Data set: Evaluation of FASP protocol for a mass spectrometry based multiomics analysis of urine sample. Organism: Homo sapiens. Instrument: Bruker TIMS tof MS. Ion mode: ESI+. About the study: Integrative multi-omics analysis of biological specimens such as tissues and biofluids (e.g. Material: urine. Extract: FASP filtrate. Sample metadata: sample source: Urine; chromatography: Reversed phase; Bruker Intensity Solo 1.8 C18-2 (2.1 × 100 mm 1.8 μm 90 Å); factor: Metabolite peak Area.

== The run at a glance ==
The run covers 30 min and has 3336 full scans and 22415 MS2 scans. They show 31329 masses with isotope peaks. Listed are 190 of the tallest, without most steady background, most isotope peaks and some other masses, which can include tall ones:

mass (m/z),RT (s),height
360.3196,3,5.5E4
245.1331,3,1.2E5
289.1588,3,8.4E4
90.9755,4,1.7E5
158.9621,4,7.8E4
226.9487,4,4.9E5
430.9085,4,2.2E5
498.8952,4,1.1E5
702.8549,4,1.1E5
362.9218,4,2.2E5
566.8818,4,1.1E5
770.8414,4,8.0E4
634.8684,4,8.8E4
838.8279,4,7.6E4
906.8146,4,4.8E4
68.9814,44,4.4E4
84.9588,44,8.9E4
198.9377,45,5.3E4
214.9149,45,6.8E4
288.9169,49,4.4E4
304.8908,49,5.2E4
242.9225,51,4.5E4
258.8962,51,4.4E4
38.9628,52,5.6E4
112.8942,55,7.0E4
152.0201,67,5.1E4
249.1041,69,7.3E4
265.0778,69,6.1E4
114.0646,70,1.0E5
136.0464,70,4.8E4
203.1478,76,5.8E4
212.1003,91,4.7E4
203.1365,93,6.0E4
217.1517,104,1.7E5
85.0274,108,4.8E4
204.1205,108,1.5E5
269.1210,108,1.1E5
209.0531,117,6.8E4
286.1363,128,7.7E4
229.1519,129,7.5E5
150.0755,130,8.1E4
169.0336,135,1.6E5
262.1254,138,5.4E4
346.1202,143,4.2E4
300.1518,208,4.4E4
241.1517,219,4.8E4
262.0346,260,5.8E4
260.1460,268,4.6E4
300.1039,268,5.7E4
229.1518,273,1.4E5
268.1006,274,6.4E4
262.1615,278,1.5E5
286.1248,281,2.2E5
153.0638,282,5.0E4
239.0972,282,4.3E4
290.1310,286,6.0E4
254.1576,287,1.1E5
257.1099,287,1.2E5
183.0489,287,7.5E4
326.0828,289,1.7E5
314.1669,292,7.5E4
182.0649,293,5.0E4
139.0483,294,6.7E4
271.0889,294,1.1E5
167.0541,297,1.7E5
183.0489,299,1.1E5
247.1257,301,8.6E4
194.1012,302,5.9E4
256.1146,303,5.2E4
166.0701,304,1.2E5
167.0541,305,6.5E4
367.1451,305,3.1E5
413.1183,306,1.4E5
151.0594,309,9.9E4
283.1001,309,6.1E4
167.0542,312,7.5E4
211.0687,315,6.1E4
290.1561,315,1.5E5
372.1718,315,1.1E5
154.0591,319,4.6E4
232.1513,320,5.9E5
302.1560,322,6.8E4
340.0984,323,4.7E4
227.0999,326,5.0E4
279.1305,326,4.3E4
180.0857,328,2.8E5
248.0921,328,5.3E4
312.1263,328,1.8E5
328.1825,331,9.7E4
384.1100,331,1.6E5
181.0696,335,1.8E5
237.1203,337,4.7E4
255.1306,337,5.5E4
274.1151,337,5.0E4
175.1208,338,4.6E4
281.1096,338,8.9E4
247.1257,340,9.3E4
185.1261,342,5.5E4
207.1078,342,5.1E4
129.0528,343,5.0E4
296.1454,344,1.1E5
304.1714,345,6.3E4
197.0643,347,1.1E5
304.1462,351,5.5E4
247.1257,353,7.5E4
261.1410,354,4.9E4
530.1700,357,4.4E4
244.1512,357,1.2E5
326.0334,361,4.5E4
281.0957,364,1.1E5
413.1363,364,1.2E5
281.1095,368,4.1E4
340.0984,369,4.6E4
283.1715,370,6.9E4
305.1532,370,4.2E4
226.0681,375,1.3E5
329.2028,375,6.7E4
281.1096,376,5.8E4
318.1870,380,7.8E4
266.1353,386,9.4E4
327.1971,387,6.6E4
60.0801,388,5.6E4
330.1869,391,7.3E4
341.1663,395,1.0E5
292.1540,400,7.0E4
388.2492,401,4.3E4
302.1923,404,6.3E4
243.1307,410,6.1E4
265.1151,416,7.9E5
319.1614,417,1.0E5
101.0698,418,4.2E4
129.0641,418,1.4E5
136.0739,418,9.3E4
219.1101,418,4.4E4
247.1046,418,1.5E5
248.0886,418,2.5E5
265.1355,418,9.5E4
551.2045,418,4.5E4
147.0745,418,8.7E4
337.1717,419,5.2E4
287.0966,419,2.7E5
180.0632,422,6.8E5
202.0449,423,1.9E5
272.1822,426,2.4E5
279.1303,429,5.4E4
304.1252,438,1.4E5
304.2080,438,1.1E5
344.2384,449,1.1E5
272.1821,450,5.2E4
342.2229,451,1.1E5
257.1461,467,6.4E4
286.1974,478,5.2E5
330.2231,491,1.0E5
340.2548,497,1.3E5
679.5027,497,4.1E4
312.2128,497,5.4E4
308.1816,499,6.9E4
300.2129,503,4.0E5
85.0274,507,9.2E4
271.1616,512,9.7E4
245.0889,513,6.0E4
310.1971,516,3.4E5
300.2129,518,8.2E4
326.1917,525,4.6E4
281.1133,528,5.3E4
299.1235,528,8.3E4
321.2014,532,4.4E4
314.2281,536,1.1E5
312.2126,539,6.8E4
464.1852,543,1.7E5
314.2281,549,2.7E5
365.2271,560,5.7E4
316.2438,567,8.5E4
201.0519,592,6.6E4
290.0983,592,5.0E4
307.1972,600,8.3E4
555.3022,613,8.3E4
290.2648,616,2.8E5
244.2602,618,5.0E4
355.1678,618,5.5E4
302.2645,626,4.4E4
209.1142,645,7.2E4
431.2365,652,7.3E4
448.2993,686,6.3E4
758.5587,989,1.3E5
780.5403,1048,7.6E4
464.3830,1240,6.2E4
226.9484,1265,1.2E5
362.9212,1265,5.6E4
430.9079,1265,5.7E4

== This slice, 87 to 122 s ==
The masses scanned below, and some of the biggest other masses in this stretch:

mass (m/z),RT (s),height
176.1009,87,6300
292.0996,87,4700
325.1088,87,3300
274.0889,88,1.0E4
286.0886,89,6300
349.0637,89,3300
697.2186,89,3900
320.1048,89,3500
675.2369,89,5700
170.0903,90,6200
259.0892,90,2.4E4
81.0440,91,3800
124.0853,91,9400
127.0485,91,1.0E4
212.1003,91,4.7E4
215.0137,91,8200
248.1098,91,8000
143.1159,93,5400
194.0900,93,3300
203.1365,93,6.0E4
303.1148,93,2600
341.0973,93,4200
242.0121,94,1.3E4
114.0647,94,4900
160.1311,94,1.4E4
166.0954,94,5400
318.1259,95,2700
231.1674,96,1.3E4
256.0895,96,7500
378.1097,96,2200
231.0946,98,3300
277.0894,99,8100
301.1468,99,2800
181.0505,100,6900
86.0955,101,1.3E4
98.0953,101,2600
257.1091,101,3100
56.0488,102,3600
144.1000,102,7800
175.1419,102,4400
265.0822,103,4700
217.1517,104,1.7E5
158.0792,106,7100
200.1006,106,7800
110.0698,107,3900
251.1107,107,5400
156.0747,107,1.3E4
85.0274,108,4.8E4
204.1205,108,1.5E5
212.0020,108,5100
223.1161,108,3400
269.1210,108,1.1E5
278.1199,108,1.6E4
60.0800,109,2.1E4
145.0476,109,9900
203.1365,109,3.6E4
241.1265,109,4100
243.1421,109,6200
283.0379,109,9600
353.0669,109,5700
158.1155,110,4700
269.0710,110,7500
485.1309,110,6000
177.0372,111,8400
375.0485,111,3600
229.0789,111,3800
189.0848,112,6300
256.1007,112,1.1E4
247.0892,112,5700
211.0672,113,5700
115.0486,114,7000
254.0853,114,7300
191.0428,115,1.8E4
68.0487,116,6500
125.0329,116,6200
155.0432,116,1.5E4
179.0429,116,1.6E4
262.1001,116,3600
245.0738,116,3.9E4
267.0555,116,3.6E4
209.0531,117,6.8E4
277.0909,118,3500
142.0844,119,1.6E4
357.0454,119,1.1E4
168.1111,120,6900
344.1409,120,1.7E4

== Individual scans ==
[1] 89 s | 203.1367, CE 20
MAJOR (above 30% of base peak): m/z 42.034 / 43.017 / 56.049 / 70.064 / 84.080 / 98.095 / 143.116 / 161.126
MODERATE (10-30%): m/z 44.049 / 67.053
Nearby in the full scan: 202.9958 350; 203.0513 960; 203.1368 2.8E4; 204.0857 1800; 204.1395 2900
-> Likely formula C9H18N2O3 ([M+H]+, ion C9H19N2O3+). Class: Carboxylic acids and derivatives.
Chance of each structure for C9H18N2O3 [M+H]+:
  0.21 N2-acetyl,N6-methyllysine, CNCCCCC(NC(C)=O)C(=O)O
  0.79 not listed

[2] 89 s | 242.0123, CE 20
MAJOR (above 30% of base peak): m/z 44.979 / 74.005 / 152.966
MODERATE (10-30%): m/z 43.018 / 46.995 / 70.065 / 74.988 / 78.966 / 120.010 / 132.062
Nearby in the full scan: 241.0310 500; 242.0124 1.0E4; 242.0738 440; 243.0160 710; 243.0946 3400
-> Likely formula C6H11NO5S2 ([M+H]+, ion C6H12NO5S2+). Class: Carboxylic acids and derivatives. This scan alone may not settle the call.
Chance of each structure for C6H11NO5S2 [M+H]+:
  0.27 3-Mercaptolactate-cysteine disulfide, NC(CSSCC(O)C(=O)O)C(=O)O
  0.73 not listed

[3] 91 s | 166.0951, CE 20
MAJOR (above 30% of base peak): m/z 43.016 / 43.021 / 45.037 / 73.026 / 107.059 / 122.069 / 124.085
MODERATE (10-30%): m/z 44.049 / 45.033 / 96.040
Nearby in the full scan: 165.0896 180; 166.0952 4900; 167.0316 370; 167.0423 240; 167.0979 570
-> Best ion formula, uncertain: C8H12N3O+. This scan alone may not settle the call.

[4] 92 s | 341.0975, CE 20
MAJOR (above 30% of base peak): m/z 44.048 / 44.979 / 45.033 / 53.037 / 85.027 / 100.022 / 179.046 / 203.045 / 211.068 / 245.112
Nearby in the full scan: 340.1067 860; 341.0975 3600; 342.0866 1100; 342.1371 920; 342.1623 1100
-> Neutral losses: C6H10O5 to 179.046. Fragments with one fitting formula: 45.033 C2H5O+, 44.048 C2H6N+.

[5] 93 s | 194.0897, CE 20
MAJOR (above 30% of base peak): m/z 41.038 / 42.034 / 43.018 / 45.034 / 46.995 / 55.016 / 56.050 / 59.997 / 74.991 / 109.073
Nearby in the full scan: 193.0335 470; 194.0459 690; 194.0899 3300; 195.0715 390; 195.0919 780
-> Fragments with one fitting formula: 55.016 C3H3O+, 45.034 C2H5O+, 43.018 C2H3O+, 42.034 C2H4N+, 41.038 C3H5+.

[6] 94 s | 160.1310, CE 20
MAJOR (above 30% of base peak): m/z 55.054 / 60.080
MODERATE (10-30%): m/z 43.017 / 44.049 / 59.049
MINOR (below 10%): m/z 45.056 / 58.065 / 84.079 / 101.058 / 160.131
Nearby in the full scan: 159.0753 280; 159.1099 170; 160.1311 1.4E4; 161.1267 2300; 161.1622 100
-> Best ion formula, uncertain: C8H18NO2+.

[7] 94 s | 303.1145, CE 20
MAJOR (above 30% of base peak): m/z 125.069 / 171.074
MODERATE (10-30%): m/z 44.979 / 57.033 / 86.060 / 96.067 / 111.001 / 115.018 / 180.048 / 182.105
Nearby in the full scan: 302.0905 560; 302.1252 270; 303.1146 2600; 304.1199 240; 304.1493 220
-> Best ion formula, uncertain: C12H19N2O7+. This ion alone may not settle the call.

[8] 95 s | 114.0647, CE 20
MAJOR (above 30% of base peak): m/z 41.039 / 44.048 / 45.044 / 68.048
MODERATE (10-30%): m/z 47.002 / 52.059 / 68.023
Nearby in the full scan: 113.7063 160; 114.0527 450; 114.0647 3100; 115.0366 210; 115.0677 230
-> Likely formula C4H7N3O ([M+H]+, ion C4H8N3O+). This scan alone may not settle the call.

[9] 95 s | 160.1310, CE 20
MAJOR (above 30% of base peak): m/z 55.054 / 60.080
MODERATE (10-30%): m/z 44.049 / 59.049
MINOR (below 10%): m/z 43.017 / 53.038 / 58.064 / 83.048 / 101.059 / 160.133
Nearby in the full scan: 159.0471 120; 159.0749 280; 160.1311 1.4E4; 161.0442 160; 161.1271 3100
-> Assigned ions: 60.080 C3H10N+, 59.049 C3H7O+, 55.054 C4H7+, 44.049 C2H6N+. Best ion formula, uncertain: C8H18NO2+.

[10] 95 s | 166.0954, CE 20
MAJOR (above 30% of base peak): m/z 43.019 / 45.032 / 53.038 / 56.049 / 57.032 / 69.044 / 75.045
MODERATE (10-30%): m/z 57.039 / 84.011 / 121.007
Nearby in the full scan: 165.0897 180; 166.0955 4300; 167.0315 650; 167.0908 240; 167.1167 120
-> Best ion formula, uncertain: C8H12N3O+. This scan alone may not settle the call.

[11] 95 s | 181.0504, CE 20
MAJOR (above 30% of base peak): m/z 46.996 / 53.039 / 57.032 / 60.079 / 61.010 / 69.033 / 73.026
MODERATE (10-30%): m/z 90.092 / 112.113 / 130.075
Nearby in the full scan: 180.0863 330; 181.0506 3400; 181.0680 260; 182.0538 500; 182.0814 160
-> Best ion formula, uncertain: C6H13O4S+. This scan alone may not settle the call.

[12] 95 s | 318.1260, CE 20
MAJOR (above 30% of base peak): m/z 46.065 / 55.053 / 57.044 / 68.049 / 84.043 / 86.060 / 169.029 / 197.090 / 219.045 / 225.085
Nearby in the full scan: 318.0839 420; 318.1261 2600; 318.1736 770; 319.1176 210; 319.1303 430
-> Formula candidates: C12H20N3O7+, score 0.30. Fragments with one fitting formula: 86.060 C4H8NO+, 57.044 C2H5N2+, 55.053 C4H7+, 46.065 C2H8N+.

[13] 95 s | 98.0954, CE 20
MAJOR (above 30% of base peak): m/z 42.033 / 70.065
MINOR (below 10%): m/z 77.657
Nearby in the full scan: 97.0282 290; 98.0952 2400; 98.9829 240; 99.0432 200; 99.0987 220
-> Best ion formula, uncertain: C6H12N+.

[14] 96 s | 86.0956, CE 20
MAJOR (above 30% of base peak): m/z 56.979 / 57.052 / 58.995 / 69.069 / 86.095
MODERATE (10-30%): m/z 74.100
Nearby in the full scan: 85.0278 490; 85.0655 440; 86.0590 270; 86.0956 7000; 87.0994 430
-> Best ion formula, uncertain: C5H12N+. Much of the strong signal is not assigned to this ion.

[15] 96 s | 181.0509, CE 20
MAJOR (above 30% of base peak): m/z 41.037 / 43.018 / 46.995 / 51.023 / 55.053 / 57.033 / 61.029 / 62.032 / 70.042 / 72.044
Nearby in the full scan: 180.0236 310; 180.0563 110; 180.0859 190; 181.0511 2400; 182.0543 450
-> Best ion formula, uncertain: C6H13O4S+. This scan alone may not settle the call.

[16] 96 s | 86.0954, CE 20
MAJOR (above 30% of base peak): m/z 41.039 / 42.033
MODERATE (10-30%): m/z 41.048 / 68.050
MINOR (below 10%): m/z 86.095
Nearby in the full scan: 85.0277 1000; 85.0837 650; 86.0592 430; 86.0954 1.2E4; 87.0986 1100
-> [M+H]+ of C5H11N; best candidate, uncertain: Piperidine, C1CCNCC1.
Chance of each structure for C5H11N [M+H]+:
  0.51 Piperidine, C1CCNCC1
  0.49 not listed

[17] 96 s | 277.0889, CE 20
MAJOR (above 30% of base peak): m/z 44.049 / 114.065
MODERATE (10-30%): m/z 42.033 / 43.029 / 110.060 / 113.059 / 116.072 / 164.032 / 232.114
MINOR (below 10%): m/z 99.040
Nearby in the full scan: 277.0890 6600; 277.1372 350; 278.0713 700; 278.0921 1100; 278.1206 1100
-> Best ion formula, uncertain: C12H13N4O4+. This scan alone may not settle the call.

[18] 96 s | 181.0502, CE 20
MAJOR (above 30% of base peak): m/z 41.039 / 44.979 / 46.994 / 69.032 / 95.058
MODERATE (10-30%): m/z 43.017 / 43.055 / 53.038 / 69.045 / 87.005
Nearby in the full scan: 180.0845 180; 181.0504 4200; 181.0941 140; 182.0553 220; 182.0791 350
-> Best ion formula, uncertain: C6H13O4S+. This scan alone may not settle the call.

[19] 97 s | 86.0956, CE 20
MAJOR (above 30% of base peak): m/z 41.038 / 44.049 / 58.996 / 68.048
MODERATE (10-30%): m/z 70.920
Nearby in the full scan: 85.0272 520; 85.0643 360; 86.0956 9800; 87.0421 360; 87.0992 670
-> Best ion formula, uncertain: C5H12N+.

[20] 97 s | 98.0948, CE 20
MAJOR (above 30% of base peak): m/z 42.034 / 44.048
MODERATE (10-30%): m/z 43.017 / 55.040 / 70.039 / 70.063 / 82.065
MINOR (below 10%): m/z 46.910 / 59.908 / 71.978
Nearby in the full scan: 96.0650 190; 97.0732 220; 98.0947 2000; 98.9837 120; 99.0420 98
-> Ion formula C6H12N+; adduct and structure open. This scan alone may not settle the call.
Chance of each structure:
  0.09 1-methylpiperidin-3-ol, CN1CCCC(O)C1 as [M+H-H2O]+
  0.04 1-methyl-1-azoniabicyclo[3.1.0]hexane, C[N+]12CCCC1C2 as [M]+
  0.03 1-ethyl-3,4-dihydro-2H-pyrrol-1-ium, CC[N+]1=CCCC1 as [M]+
  0.84 not listed

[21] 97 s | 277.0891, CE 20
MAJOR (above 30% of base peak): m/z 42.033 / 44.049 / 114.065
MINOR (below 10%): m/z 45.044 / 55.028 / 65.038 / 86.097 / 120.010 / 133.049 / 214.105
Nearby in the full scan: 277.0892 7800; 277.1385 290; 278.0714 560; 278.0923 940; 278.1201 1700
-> Best ion formula, uncertain: C12H13N4O4+. This scan alone may not settle the call.

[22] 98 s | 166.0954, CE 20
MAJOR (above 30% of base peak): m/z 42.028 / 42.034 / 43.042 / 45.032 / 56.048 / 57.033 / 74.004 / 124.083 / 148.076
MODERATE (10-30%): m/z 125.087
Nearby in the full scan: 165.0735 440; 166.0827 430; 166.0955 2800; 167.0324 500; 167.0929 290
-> Fragments with one fitting formula: 57.033 C3H5O+, 56.048 C3H6N+, 45.032 C2H5O+, 42.034 C2H4N+.

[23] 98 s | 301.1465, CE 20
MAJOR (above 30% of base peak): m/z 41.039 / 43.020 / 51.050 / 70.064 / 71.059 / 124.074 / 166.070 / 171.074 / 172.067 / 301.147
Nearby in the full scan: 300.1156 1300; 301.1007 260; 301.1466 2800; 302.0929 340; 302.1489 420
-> Fragments with one fitting formula: 71.059 C3H7N2+, 70.064 C4H8N+, 41.039 C3H5+. Commonly read as 70.064 (proline immonium), though other structures fit.

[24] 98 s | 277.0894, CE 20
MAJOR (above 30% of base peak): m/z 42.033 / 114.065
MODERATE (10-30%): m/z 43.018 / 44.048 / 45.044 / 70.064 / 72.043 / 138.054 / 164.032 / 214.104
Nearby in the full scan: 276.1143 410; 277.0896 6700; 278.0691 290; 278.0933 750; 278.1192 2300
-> Best ion formula, uncertain: C12H13N4O4+. This scan alone may not settle the call.

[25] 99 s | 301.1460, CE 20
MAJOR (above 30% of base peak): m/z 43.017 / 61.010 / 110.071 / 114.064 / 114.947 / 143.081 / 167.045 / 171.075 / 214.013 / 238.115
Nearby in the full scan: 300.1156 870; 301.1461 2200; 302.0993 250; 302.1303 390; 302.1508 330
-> Fragments with one fitting formula: 43.017 C2H3O+.

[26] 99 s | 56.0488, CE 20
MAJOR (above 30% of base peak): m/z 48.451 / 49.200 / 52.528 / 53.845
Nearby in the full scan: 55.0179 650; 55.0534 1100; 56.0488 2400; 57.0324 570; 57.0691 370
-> Best ion formula, uncertain: C3H6N+. Possibly formed in the source.

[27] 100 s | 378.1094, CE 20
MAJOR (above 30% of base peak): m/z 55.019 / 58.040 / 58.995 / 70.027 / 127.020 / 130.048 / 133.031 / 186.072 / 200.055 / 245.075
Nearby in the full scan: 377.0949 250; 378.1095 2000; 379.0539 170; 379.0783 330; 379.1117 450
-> Formula candidates: C17H20N3O5S+, score 0.48. Fragments with one fitting formula: 70.027 C3H4NO+, 55.019 C3H3O+.

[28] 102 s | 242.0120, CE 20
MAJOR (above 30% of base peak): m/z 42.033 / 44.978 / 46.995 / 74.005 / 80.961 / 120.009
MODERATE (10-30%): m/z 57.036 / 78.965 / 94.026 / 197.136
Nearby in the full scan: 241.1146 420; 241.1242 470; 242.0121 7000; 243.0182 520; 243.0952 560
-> Likely formula C6H11NO5S2 ([M+H]+, ion C6H12NO5S2+). This scan alone may not settle the call.
Chance of each structure for C6H11NO5S2 [M+H]+:
  0.27 3-Mercaptolactate-cysteine disulfide, NC(CSSCC(O)C(=O)O)C(=O)O
  0.73 not listed

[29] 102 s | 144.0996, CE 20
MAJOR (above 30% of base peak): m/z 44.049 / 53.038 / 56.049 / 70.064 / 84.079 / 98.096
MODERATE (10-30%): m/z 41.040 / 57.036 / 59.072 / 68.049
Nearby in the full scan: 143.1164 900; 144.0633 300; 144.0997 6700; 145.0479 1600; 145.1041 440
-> Assigned product ions: 98.096 C6H12N+, 84.079 C5H10N+, 70.064 C4H8N+. Ion formula C7H14NO2+; adduct and structure open.

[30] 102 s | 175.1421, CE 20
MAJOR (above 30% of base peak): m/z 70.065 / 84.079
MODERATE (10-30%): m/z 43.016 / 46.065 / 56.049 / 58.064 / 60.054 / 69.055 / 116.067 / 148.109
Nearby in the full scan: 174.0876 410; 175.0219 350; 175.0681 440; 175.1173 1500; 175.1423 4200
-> Ion formula C8H19N2O2+; adduct and structure open. Possibly formed in the source.

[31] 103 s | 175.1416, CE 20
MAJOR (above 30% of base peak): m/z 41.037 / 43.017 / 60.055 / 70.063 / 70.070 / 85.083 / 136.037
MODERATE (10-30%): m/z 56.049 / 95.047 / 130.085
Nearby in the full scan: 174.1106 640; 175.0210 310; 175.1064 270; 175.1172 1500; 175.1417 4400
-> Best ion formula, uncertain: C8H19N2O2+. This scan alone may not settle the call.

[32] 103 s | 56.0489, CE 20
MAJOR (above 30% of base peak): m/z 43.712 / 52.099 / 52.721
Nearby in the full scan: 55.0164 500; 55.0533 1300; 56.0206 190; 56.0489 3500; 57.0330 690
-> Best ion formula, uncertain: C3H6N+. Possibly formed in the source. Much of the strong signal is not assigned to this ion.

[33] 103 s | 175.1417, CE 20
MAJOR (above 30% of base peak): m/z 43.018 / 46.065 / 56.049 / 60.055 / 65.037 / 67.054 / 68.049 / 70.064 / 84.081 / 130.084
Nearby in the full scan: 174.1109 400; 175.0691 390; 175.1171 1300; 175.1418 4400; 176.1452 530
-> Assigned product ions: 84.081 C5H10N+, 70.064 C4H8N+, 65.037 C5H5+, 56.049 C3H6N+, 46.065 C2H8N+, 43.018 C2H3O+. Best ion formula, uncertain: C8H19N2O2+. Possibly formed in the source.

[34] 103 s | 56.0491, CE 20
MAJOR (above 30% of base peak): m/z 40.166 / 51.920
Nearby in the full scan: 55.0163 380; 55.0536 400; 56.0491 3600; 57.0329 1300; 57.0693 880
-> Best ion formula, uncertain: C3H6N+. Possibly formed in the source.

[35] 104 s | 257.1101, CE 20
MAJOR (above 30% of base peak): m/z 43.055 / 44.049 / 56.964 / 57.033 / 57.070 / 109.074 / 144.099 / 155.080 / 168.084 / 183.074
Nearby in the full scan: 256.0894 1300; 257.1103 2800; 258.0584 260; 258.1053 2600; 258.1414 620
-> Formula candidates: C11H17N2O5+, score 0.14. Fragments with one fitting formula: 57.070 C4H9+, 57.033 C3H5O+, 44.049 C2H6N+, 43.055 C3H7+.

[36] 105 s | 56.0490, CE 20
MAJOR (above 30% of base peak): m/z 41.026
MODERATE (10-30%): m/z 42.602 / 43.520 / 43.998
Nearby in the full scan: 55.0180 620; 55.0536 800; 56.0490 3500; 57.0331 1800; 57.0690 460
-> Best ion formula, uncertain: C3H6N+. Possibly formed in the source.

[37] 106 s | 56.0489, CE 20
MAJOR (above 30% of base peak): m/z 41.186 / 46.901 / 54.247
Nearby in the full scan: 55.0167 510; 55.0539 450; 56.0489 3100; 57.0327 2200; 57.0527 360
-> Best ion formula, uncertain: C3H6N+. Possibly formed in the source. Much of the strong signal is not assigned to this ion.

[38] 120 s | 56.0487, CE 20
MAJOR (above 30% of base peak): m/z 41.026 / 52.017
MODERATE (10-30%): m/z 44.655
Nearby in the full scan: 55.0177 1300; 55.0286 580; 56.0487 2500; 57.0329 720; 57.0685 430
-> Best ion formula, uncertain: C3H6N+. Possibly formed in the source.

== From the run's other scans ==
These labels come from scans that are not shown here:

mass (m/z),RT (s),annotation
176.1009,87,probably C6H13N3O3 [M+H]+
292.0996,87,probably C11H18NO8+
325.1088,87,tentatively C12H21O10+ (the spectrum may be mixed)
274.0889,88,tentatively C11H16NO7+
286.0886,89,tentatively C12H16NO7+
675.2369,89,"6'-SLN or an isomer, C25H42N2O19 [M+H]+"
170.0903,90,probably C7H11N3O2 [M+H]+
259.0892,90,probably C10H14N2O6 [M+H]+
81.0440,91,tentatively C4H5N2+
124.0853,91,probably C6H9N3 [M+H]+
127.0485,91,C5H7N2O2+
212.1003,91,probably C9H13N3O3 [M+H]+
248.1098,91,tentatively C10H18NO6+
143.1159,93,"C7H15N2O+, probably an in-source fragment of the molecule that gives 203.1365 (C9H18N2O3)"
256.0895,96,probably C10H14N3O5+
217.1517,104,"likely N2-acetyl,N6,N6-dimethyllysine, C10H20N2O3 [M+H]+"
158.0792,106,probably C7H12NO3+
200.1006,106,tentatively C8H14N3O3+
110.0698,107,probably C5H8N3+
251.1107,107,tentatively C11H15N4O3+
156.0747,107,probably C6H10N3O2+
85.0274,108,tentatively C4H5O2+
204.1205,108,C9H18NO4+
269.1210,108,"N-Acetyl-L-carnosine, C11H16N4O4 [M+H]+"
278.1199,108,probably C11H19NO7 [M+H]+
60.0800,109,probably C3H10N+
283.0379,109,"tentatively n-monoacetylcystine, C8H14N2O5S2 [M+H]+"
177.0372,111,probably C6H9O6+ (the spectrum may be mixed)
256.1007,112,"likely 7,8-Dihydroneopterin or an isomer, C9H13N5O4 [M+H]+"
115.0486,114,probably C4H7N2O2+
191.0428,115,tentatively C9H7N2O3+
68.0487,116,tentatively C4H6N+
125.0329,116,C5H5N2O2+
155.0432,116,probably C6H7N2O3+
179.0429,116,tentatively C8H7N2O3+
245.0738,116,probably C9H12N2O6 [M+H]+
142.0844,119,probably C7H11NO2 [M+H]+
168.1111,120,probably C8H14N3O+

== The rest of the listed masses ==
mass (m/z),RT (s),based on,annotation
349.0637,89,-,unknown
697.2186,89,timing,probably [M+Na]+ of the molecule that gives 675.2369 (6'-SLN or an isomer)
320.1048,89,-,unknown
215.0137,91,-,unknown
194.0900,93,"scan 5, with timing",probably [M+H-H2O]+ of the molecule that gives 212.1003 (C9H13N3O3)
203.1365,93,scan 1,probably C9H18N2O3 [M+H]+
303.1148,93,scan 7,tentatively C12H19N2O7+
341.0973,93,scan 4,unknown
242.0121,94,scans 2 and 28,probably C6H11NO5S2 [M+H]+
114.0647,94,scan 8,probably C4H7N3O [M+H]+
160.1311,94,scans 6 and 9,tentatively C8H18NO2+
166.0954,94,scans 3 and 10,tentatively C8H12N3O+
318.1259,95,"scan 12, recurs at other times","unknown (perhaps background, or a peak's tail)"
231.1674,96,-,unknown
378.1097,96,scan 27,unknown
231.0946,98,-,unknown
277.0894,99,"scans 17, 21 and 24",tentatively C12H13N4O4+
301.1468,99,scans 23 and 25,unknown
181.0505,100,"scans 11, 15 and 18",tentatively C6H13O4S+
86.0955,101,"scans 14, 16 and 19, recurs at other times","tentatively Piperidine, C5H11N [M+H]+ (perhaps background, or a peak's tail)"
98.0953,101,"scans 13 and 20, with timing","C6H12N+, probably an in-source fragment of the molecule that gives 144.1000 (C7H14NO2+)"
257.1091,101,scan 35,unknown
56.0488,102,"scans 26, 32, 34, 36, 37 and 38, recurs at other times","tentatively C3H6N+ (perhaps background, or a peak's tail)"
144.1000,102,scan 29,C7H14NO2+
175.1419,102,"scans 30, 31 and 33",C8H19N2O2+
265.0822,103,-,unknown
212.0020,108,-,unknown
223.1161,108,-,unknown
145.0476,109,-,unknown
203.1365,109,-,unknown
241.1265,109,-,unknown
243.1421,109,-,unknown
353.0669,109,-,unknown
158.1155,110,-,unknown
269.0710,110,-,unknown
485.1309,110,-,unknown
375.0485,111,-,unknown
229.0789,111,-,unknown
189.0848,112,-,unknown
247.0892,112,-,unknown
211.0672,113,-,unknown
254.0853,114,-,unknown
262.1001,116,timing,probably [M+NH4]+ of the molecule that gives 245.0738 (C9H12N2O6)
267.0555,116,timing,probably [M+Na]+ of the molecule that gives 245.0738 (C9H12N2O6)
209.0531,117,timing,probably [M+H-2H2O]+ of the molecule that gives 245.0738 (C9H12N2O6)
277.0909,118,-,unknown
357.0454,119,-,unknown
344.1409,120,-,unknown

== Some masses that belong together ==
- At 89 s, 2 masses probably come from one molecule, 6'-SLN or an isomer (C25H42N2O19): 675.2369 [M+H]+ and 697.2186 [M+Na]+.
- At 91 s, 2 masses probably come from one molecule, C9H13N3O3: 212.1003 [M+H]+ and 194.0900 [M+H-H2O]+.
- At 93 s, 2 masses probably come from one molecule, C9H18N2O3: 203.1365 [M+H]+ and 143.1159 fragment.
- At 116 s, 4 masses probably come from one molecule, C9H12N2O6: 245.0738 [M+H]+, 267.0555 [M+Na]+, 262.1001 [M+NH4]+ and 209.0531 [M+H-2H2O]+.